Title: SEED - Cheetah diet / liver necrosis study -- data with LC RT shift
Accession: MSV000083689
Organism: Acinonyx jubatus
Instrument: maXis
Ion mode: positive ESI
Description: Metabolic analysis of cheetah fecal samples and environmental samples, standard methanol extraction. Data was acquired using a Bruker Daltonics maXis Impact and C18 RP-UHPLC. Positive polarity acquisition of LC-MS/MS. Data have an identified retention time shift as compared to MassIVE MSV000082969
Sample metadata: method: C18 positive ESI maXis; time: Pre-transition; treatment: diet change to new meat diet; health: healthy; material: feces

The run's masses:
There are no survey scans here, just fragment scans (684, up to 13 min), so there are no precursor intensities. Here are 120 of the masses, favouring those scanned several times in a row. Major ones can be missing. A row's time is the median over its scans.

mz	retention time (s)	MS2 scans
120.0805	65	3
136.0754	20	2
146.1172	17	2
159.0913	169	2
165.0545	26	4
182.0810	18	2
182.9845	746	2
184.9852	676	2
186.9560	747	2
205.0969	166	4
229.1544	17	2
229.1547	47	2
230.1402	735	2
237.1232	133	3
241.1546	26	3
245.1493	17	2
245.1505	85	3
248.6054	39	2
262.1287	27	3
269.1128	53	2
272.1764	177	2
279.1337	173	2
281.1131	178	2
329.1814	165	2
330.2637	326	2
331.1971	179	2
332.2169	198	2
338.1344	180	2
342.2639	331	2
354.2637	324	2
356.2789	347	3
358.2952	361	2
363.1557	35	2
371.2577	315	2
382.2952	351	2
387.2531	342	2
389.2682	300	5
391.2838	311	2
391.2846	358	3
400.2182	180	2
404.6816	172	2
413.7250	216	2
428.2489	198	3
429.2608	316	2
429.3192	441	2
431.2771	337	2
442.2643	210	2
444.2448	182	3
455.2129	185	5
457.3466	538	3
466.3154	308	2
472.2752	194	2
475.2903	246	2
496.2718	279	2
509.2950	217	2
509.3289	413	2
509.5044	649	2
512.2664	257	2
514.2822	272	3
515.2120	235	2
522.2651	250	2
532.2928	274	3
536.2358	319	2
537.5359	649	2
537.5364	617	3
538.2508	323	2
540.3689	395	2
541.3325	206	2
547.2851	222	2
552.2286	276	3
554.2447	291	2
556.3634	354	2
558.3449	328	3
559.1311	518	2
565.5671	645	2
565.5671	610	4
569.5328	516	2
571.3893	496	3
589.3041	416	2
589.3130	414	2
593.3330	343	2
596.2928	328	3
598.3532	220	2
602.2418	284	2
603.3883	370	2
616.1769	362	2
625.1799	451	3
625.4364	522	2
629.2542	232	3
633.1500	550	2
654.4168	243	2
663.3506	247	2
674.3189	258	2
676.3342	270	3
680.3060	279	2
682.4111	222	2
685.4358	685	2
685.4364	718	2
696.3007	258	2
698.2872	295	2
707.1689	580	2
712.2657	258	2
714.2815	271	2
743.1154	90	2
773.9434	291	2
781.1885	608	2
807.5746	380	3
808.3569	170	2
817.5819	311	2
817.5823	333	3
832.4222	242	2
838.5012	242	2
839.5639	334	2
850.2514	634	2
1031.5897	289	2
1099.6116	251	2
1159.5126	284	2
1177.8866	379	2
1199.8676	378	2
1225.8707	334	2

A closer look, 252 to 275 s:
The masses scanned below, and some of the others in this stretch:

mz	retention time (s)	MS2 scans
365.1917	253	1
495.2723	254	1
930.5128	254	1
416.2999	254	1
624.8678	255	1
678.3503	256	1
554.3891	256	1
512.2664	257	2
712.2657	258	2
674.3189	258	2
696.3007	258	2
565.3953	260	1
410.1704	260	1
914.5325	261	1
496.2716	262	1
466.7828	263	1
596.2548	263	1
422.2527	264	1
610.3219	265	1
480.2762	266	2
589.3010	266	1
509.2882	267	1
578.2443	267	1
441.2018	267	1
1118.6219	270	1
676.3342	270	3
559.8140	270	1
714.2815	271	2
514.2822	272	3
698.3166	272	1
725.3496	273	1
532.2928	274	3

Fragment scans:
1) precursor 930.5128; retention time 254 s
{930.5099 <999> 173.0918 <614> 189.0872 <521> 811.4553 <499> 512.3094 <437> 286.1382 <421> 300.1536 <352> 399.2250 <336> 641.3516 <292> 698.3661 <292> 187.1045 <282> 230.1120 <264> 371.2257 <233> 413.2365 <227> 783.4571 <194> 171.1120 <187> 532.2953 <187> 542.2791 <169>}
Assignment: Small ions: 173.0918 C7H13N2O3+.

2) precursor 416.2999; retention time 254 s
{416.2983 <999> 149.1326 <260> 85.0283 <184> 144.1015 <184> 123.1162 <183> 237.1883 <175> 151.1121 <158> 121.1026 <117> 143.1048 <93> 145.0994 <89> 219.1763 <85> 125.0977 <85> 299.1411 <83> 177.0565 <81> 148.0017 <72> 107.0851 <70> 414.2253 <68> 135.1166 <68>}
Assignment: [M+H]+ of CAR 15:1;O2, C22H41NO6 (rule-based lipid annotation).
Annotated peaks:
  85.0283 C4H5O2+
  107.0851 C8H11+
  123.1162 C9H15+
  135.1166 C10H15+
  144.1015 C7H14NO2+
  149.1326 C11H17+
  151.1121 C10H15O+
  416.2983 C22H42NO6+ (precursor)

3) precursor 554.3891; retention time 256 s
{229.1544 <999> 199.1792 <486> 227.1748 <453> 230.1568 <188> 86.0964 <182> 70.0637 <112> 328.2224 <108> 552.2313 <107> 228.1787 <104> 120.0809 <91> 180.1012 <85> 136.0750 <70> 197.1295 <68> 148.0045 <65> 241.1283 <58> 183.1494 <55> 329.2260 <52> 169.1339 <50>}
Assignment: Ion C28H52N5O6+, likely [M+H]+ of C28H51N5O6; structure open. Class: Polypeptides.
Annotated peaks:
  86.0964 C5H12N+
  120.0809 C8H10N+
  136.0750 C8H10NO+
  169.1339 C9H17N2O+
  180.1012 C10H14NO2+
  183.1494 C10H19N2O+
  227.1748 C12H23N2O2+
  229.1544 C11H21N2O3+
  241.1283 C10H17N4O3+
  328.2224 C16H30N3O4+

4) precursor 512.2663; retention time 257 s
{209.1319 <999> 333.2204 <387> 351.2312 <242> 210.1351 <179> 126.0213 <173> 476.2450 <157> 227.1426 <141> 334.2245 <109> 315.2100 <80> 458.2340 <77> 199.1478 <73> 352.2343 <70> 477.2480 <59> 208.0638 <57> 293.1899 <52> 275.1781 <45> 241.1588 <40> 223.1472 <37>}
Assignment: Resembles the [M+H-H2O]+ spectrum of Taurocholic acid (CC(CCC(=O)NCCS(=O)(=O)O)C1CCC2C3C(O)CC4CC(O)CCC4(C)C3CC(O)C12C, m/z 498.2884); the precursor differs by +O -H2. (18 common, 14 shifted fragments) Ion formula C26H42NO7S+. The link is tentative.
Annotated peaks:
  126.0213 C2H8NO3S+
  199.1478 C15H19+
  208.0638 C7H14NO4S+
  209.1319 C16H17+
  223.1472 C17H19+
  227.1426 C16H19O+
  241.1588 C17H21O+
  333.2204 C24H29O+
  351.2312 C24H31O2+
  476.2450 C26H38NO5S+ (2 H2O lost)

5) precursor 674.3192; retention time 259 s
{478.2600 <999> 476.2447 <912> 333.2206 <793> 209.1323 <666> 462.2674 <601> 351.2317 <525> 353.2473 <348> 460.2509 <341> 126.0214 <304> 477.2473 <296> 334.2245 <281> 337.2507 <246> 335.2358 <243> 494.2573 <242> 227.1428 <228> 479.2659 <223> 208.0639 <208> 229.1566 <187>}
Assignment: Best ion formula, uncertain: C32H52NO12S+.
Candidates for C32H51NO12S [M+H]+, with the chance of each:
  CC(CCC(=O)NCCS(=O)(=O)O)C1CCC2C3C(O)CC4=CC(=O)CCC4(C)C3CC(OC3OC(CO)C(O)C(O)C3O)C12C (in silico) (8%)
  CC(CCC(=O)NCCS(=O)(=O)O)C1CCC2C3C(OC4OC(CO)C(O)C(O)C4O)CC4=CC(=O)CCC4(C)C3CC(O)C12C (in silico) (4%)
  something else (88%)
Annotated peaks:
  126.0214 C2H8NO3S+
  208.0639 C7H14NO4S+
  209.1323 C16H17+
  227.1428 C16H19O+
  333.2206 C24H29O+
  335.2358 C24H31O+
  337.2507 C24H33O+
  351.2317 C24H31O2+
  353.2473 C24H33O2+
  460.2509 C26H38NO4S+
  494.2573 C26H40NO6S+

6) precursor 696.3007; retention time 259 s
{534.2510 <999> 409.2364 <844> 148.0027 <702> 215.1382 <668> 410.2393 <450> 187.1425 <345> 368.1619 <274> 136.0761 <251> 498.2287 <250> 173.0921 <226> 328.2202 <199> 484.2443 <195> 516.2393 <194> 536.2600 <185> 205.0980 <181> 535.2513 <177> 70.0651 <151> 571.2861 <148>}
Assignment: Best ion formula, uncertain: C32H51NNaO12S+.
Candidates for C32H51NO12S [M+Na]+, with the chance of each:
  CC(CCC(=O)NCCS(=O)(=O)O)C1CCC2C3C(O)CC4=CC(=O)CCC4(C)C3CC(OC3OC(CO)C(O)C(O)C3O)C12C (in silico) (14%)
  something else (86%)
Annotated peaks:
  70.0651 C4H8N+
  136.0761 C8H10NO+
  409.2364 C21H38NaO4S+
  410.2393 C18H36NO9+
  516.2393 C26H39NNaO6S+
  571.2861 C30H44NaO9+

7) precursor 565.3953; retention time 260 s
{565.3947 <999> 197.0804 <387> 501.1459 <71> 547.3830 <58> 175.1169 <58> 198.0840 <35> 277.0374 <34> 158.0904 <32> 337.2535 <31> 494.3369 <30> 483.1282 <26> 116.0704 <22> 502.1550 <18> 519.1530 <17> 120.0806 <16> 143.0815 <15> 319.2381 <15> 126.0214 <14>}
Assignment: Mass differences fit H2O to 547.3830. Small ions: 116.0704 C5H10NO2+.

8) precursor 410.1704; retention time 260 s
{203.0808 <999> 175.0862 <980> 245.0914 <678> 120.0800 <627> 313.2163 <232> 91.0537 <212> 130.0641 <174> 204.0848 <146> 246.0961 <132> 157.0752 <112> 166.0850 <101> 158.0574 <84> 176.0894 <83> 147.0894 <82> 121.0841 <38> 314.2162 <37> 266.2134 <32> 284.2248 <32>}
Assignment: Level 3: related to the [M+H]+ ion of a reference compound, O=C(CCn1c(O)c2n(c1=O)Cc1ccccc1C2)NC(Cc1ccccc1)C(=O)O, with -C (-12.0000 Da). (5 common, 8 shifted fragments) That gives C22H23N3O5 ([M+H]+). The formula is firmer than the structure.
Annotated peaks:
  91.0537 C7H7+
  120.0800 C8H10N+
  130.0641 C9H8N+
  175.0862 C10H11N2O+
  203.0808 C11H11N2O2+
  245.0914 C13H13N2O3+

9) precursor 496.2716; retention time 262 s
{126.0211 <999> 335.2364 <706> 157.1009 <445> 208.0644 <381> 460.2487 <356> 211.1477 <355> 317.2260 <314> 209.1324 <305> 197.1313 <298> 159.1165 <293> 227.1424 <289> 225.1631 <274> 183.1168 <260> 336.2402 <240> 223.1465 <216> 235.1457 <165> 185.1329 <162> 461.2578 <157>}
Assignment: Composition C26H42NO6S+; not identified further. Class: Steroids and steroid derivatives.
Annotated peaks:
  126.0211 C2H8NO3S+
  157.1009 C12H13+
  159.1165 C12H15+
  183.1168 C14H15+
  185.1329 C14H17+
  197.1313 C15H17+
  208.0644 C7H14NO4S+
  209.1324 C16H17+
  211.1477 C16H19+
  225.1631 C17H21+
  227.1424 C16H19O+
  317.2260 C24H29+
  335.2364 C24H31O+
  460.2487 C26H38NO4S+ (2 H2O lost)
  461.2578 C26H39NO4S+•

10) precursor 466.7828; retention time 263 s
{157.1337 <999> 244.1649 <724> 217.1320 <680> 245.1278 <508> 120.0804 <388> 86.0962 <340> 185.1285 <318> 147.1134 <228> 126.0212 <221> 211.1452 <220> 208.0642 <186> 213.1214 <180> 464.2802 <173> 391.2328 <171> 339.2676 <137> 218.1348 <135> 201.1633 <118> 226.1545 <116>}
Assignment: Small ions: 157.1337 C8H17N2O+, 120.0804 C8H10N+, 86.0962 C5H12N+. Possible markers: 120.0804 (phenylalanine immonium), 86.0962 (leucine or isoleucine immonium).

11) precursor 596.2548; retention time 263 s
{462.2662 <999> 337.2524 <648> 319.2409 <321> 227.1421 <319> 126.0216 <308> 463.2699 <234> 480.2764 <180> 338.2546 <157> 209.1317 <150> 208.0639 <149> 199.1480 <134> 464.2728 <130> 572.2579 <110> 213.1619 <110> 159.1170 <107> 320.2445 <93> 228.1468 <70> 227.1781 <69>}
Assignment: Composition C26H46NO10S2+; not identified further. Class: Steroids and steroid derivatives.
Annotated peaks:
  126.0216 C2H8NO3S+
  159.1170 C12H15+
  199.1480 C15H19+
  208.0639 C7H14NO4S+
  209.1317 C16H17+
  227.1421 C16H19O+
  227.1781 C17H23+
  319.2409 C24H31+
  337.2524 C24H33O+

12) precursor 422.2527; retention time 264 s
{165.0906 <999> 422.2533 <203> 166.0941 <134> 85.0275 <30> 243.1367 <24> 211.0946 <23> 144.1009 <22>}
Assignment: Composition C23H36NO6+; not identified further.
Annotated peaks:
  165.0906 C10H13O2+
  422.2533 C23H36NO6+ (precursor)

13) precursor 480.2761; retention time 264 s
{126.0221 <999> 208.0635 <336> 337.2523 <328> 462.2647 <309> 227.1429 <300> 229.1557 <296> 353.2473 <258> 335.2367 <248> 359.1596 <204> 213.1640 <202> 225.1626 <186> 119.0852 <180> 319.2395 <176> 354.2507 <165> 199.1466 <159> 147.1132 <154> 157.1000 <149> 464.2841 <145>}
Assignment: Composition C26H42NO5S+; not identified further. Class: Steroids and steroid derivatives.
Annotated peaks:
  119.0852 C9H11+
  126.0221 C2H8NO3S+
  157.1000 C12H13+
  208.0635 C7H14NO4S+
  213.1640 C16H21+
  225.1626 C17H21+
  227.1429 C16H19O+
  335.2367 C24H31O+
  337.2523 C24H33O+
  353.2473 C24H33O2+
  462.2647 C26H40NO4S+ (H2O lost)

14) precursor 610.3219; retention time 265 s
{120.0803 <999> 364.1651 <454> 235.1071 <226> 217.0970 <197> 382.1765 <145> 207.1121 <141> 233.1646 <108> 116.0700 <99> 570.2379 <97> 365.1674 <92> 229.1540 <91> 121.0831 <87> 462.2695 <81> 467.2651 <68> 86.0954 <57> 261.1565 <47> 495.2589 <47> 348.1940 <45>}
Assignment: Ion C32H44N5O7+, likely [M+H]+ of C32H43N5O7; structure open. Class: Polypeptides.
Candidates for C32H43N5O7 [M+H]+, with the chance of each:
  CC(C)CC(NC(=O)C(Cc1ccccc1)NC(=O)C(CO)NC(=O)C(N)Cc1ccccc1)C(=O)N1CCCC1C(=O)O (in silico) (14%)
  CCC(C)C(NC(=O)C(Cc1ccccc1)NC(=O)C(CO)NC(=O)C(N)Cc1ccccc1)C(=O)N1CCCC1C(=O)O (in silico) (10%)
  something else (76%)
Annotated peaks:
  86.0954 C5H12N+
  116.0700 C5H10NO2+
  120.0803 C8H10N+
  207.1121 C11H15N2O2+
  217.0970 C12H13N2O2+
  229.1540 C11H21N2O3+
  233.1646 C14H21N2O+
  235.1071 C12H15N2O3+
  364.1651 C21H22N3O3+
  382.1765 C21H24N3O4+
  462.2695 C23H36N5O5+
  467.2651 C26H35N4O4+
  495.2589 C27H35N4O5+

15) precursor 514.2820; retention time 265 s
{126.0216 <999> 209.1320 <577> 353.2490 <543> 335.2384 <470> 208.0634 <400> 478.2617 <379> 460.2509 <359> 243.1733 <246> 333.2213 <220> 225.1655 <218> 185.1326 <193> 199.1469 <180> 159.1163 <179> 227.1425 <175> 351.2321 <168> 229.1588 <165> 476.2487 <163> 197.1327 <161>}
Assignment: Composition C26H44NO7S+; not identified further. Class: Steroids and steroid derivatives.
Candidates for C26H43NO7S [M+H]+, with the chance of each:
  7-oxo-taurodeoxycholate, CC(CCC(=O)NCCS(=O)(=O)O)C1CCC2C3C(=O)CC4CC(O)CCC4(C)C3CC(O)C12C (4%)
  CC(CCC(=O)NCCS(=O)(=O)O)C1CCC2(O)C3C(=O)CC4CC(O)CCC4(C)C3CCC12C (in silico) (3%)
  CC(CCC(=O)NCCS(=O)(=O)O)C1CCC2C3C(O)C(O)C4CC(=O)CCC4(C)C3CCC12C (in silico) (3%)
  something else (90%)
Annotated peaks:
  126.0216 C2H8NO3S+
  159.1163 C12H15+
  185.1326 C14H17+
  197.1327 C15H17+
  199.1469 C15H19+
  208.0634 C7H14NO4S+
  209.1320 C16H17+
  227.1425 C16H19O+
  229.1588 C16H21O+
  243.1733 C17H23O+
  333.2213 C24H29O+
  335.2384 C21H35OS+
  351.2321 C24H31O2+
  353.2490 C21H37O2S+
  460.2509 C26H38NO4S+ (3 H2O lost)
  478.2617 C26H40NO5S+ (2 H2O lost)

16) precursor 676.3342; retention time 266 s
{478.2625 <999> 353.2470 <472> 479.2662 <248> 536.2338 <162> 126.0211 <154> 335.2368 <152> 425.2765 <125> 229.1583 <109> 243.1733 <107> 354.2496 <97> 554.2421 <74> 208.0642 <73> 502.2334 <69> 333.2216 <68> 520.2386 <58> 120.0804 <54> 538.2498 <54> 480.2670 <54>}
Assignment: Ion C32H54NO12S+, likely [M+H]+ of C32H53NO12S; structure open. Class: Steroids and steroid derivatives.
Candidates for C32H53NO12S [M+H]+, with the chance of each:
  CC(CCC(=O)NCCS(=O)(=O)O)C1CCC2C3C(O)CC4CC(=O)CCC4(C)C3CC(OC3OC(CO)C(O)C(O)C3O)C12C (in silico) (7%)
  CC(CCC(=O)NCCS(=O)(=O)O)C1CCC2C3C(OC4OC(CO)C(O)C(O)C4O)CC4CC(=O)CCC4(C)C3CC(O)C12C (in silico) (3%)
  something else (90%)
Annotated peaks:
  120.0804 C8H10N+
  126.0211 C2H8NO3S+
  208.0642 C7H14NO4S+
  229.1583 C16H21O+
  243.1733 C17H23O+
  333.2216 C24H29O+
  335.2368 C24H31O+
  353.2470 C24H33O2+
  425.2765 C23H39NO6+•
  502.2334 C20H40NO11S+
  520.2386 C23H38NO12+

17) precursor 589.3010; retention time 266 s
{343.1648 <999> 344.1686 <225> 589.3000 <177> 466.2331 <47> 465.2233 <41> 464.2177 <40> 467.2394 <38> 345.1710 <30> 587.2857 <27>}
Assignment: [M+H]+ of C33H40N4O6; best candidate, uncertain: C=CC1=C(C)C(CC2=NC(=Cc3[nH]c(CC4NC(=O)C(C)=C4CC)c(C)c3CCC(=O)O)C(CCC(=O)O)=C2C)NC1=O. Class: Tetrapyrroles and derivatives.
Candidates for C33H40N4O6 [M+H]+, with the chance of each:
  C=CC1=C(C)C(CC2=NC(=Cc3[nH]c(CC4NC(=O)C(C)=C4CC)c(C)c3CCC(=O)O)C(CCC(=O)O)=C2C)NC1=O (59%)
  something else (41%)
Annotated peaks:
  343.1648 C19H23N2O4+
  466.2331 C26H32N3O5+
  589.3000 C33H41N4O6+ (precursor)

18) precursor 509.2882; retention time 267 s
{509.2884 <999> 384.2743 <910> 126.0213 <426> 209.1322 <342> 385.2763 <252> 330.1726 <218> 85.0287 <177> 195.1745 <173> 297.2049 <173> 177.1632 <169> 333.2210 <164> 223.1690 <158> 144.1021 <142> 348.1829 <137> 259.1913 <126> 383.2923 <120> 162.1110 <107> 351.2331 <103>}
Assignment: Ion C23H45N2O8S+, likely [M+H]+ of C23H44N2O8S; structure open. Class: Fatty Acyls.
Candidates for C23H44N2O8S [M+H]+, with the chance of each:
  C[N+](C)(C)CC(CC(=O)[O-])OC(=O)CCCCCCCCCCCCC(=O)NCCS(=O)(=O)O (in silico) (23%)
  something else (77%)
Annotated peaks:
  85.0287 C4H5O2+
  126.0213 C2H8NO3S+
  144.1021 C7H14NO2+
  177.1632 C13H21+
  195.1745 C13H23O+
  223.1690 C14H23O2+
  297.2049 C17H29O4+
  330.1726 C16H28NO4S+
  333.2210 C16H33N2O3S+
  348.1829 C16H30NO5S+
  351.2331 C21H35O2S+
  384.2743 C21H38NO5+
  509.2884 C23H45N2O8S+ (precursor)

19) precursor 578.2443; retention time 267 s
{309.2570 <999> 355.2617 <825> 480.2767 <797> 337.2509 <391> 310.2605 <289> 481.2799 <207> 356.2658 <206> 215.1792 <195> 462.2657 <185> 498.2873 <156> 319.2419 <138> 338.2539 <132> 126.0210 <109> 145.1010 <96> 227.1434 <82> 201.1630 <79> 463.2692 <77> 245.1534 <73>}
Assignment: Ion C26H44NO9S2+, likely [M+H]+ of C26H43NO9S2; structure open.
Candidates for C26H43NO9S2 [M+H]+, with the chance of each:
  CC(CCC(=O)NCCS(=O)(=O)O)C1CCC2C3CCC4CC(OS(=O)(=O)O)CCC4(C)C3CC(=O)C12C (in silico) (15%)
  something else (85%)
Annotated peaks:
  126.0210 C2H8NO3S+
  145.1010 C11H13+
  201.1630 C15H21+
  215.1792 C16H23+
  227.1434 C16H19O+
  245.1534 C16H21O2+
  309.2570 C23H33+
  319.2419 C24H31+
  337.2509 C24H33O+
  355.2617 C24H35O2+
  480.2767 C26H42NO5S+ (H2O4S lost)
  498.2873 C26H44NO6S+ (SO3 lost)

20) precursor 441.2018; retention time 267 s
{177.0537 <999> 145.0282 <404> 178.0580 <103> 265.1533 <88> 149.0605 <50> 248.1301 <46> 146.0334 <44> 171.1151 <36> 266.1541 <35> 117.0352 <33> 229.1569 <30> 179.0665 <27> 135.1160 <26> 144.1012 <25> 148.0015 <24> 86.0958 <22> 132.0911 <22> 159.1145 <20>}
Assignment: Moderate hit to Diferuloyl putrescine, COc1cc(C=CC(=O)NCCCCNC(=O)C=Cc2ccc(O)c(OC)c2)ccc1O; C24H28N2O6 as [M+H]+. The formula is firmer than the structure. Class: Benzenoids > Phenols.
Annotated peaks:
  145.0282 C9H5O2+
  149.0605 C9H9O2+
  177.0537 C10H9O3+
  265.1533 C14H21N2O3+

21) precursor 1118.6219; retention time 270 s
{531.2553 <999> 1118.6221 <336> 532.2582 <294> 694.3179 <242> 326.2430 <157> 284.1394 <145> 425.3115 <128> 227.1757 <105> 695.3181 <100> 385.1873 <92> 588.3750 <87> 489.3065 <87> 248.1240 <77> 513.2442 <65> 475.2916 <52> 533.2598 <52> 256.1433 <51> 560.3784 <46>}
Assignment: Best ion formula, uncertain: C56H84N11O13+. Much of the strong signal is not assigned to this ion.

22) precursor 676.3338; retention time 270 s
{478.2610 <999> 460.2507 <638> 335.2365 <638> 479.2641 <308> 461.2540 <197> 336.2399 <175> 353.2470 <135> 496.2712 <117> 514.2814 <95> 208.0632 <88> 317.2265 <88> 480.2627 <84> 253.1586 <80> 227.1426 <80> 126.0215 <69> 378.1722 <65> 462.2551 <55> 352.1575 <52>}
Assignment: Ion C32H54NO12S+, likely [M+H]+ of C32H53NO12S; structure open. Class: Steroids and steroid derivatives.
Annotated peaks:
  126.0215 C2H8NO3S+
  208.0632 C7H14NO4S+
  227.1426 C16H19O+
  253.1586 C18H21O+
  317.2265 C24H29+
  335.2365 C24H31O+
  352.1575 C18H26NO4S+
  353.2470 C24H33O2+
  378.1722 C20H28NO4S+
  478.2610 C26H40NO5S+
  496.2712 C26H42NO6S+
  514.2814 C26H44NO7S+

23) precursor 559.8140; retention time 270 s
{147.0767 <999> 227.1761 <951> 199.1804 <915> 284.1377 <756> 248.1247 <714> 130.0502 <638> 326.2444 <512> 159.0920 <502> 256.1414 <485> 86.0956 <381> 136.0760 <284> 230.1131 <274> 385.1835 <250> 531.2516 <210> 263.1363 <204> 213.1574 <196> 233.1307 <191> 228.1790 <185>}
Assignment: Small ions: 159.0920 C10H11N2+, 136.0760 C8H10NO+, 130.0502 C5H8NO3+, 86.0956 C5H12N+. Possible markers: 159.0920 (tryptophan immonium), 136.0760 (tyrosine immonium), 86.0956 (leucine or isoleucine immonium).

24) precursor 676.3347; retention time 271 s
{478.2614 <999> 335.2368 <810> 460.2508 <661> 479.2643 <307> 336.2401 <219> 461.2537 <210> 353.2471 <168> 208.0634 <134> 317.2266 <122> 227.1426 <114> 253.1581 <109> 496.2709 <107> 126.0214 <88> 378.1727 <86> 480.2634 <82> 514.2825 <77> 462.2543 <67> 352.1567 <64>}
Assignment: Ion C32H54NO12S+, likely [M+H]+ of C32H53NO12S; structure open. Class: Steroids and steroid derivatives.
Annotated peaks:
  126.0214 C2H8NO3S+
  208.0634 C7H14NO4S+
  227.1426 C16H19O+
  253.1581 C18H21O+
  317.2266 C24H29+
  335.2368 C24H31O+
  352.1567 C18H26NO4S+
  353.2471 C24H33O2+
  378.1727 C20H28NO4S+
  478.2614 C26H40NO5S+
  496.2709 C26H42NO6S+
  514.2825 C26H44NO7S+

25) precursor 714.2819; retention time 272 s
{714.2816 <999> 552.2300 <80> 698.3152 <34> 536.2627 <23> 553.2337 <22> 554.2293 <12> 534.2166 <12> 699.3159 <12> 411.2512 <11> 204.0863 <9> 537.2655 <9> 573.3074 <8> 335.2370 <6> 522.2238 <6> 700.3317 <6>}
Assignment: Mass differences fit C6H10O5 to 552.2300, C6H12O6 to 534.2166.

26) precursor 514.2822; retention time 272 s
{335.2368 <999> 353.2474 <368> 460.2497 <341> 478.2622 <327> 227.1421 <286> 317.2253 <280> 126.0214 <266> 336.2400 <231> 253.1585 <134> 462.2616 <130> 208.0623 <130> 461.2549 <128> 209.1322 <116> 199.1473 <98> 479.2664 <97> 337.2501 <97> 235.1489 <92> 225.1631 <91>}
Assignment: [M+H]+ of C26H43NO7S; best candidate, uncertain: 7-oxo-taurodeoxycholate, CC(CCC(=O)NCCS(=O)(=O)O)C1CCC2C3C(=O)CC4CC(O)CCC4(C)C3CC(O)C12C. Class: Steroids and steroid derivatives.
Candidates for C26H43NO7S [M+H]+, with the chance of each:
  7-oxo-taurodeoxycholate, CC(CCC(=O)NCCS(=O)(=O)O)C1CCC2C3C(=O)CC4CC(O)CCC4(C)C3CC(O)C12C (70%)
  something else (30%)
Annotated peaks:
  126.0214 C2H8NO3S+
  199.1473 C15H19+
  209.1322 C16H17+
  225.1631 C17H21+
  227.1421 C16H19O+
  235.1489 C18H19+
  253.1585 C18H21O+
  317.2253 C24H29+
  335.2368 C24H31O+
  353.2474 C24H33O2+
  460.2497 C26H38NO4S+ (3 H2O lost)
  478.2622 C26H40NO5S+ (2 H2O lost)

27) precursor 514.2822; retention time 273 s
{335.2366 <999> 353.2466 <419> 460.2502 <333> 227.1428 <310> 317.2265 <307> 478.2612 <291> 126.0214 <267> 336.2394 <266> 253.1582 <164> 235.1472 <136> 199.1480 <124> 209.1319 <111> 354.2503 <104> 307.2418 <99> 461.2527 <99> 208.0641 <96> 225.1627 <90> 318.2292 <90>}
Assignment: Likely 7-oxo-taurodeoxycholate, CC(CCC(=O)NCCS(=O)(=O)O)C1CCC2C3C(=O)CC4CC(O)CCC4(C)C3CC(O)C12C (C26H43NO7S, [M+H]+). Class: Steroids and steroid derivatives.
Candidates for C26H43NO7S [M+H]+, with the chance of each:
  7-oxo-taurodeoxycholate, CC(CCC(=O)NCCS(=O)(=O)O)C1CCC2C3C(=O)CC4CC(O)CCC4(C)C3CC(O)C12C (70%)
  something else (30%)
Annotated peaks:
  126.0214 C2H8NO3S+
  199.1480 C15H19+
  208.0641 C7H14NO4S+ (*C(C)CCC(=O)NCCS(=O)(=O)O)
  209.1319 C16H17+
  225.1627 C17H21+
  227.1428 C16H19O+
  235.1472 C18H19+
  253.1582 C18H21O+
  307.2418 C23H31+
  317.2265 C24H29+
  335.2366 C24H31O+
  353.2466 C24H33O2+
  460.2502 C26H38NO4S+ (3 H2O lost)
  478.2612 C26H40NO5S+ (2 H2O lost)

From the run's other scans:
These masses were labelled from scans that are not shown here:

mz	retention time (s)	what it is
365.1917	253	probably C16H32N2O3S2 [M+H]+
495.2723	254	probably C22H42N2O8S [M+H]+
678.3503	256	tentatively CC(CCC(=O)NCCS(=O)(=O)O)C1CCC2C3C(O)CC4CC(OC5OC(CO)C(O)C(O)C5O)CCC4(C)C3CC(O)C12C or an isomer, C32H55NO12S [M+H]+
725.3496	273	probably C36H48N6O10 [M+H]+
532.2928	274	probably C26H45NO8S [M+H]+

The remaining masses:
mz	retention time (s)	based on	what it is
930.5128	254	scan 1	no label
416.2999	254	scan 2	CAR 15:1;O2, C22H41NO6 [M+H]+
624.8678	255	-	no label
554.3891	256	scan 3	probably C28H51N5O6 [M+H]+
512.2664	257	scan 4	C26H42NO7S+
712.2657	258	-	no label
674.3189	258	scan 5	tentatively C32H52NO12S+
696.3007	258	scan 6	tentatively C32H51NNaO12S+
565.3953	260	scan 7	no label
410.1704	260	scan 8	probably C22H23N3O5 [M+H]+
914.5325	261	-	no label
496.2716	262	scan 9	C26H42NO6S+
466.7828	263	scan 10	no label
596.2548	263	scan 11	C26H46NO10S2+
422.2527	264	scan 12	C23H36NO6+
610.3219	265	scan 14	probably C32H43N5O7 [M+H]+
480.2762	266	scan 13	C26H42NO5S+
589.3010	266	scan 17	tentatively C=CC1=C(C)C(CC2=NC(=Cc3[nH]c(CC4NC(=O)C(C)=C4CC)c(C)c3CCC(=O)O)C(CCC(=O)O)=C2C)NC1=O, C33H40N4O6 [M+H]+
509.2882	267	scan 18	probably C23H44N2O8S [M+H]+
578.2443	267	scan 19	probably C26H43NO9S2 [M+H]+
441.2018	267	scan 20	tentatively Diferuloyl putrescine or an isomer, C24H28N2O6 [M+H]+
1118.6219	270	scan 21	tentatively C56H84N11O13+ (the spectrum may be mixed)
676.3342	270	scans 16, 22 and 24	probably C32H53NO12S [M+H]+
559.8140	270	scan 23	no label
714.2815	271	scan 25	no label
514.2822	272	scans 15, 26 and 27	likely 7-oxo-taurodeoxycholate, C26H43NO7S [M+H]+
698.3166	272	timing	probably [M+Na]+ of the molecule that gives 676.3342 (C32H53NO12S)

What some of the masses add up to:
- At 270 s, 2 masses probably come from one molecule, C32H53NO12S: 676.3342 [M+H]+ and 698.3166 [M+Na]+.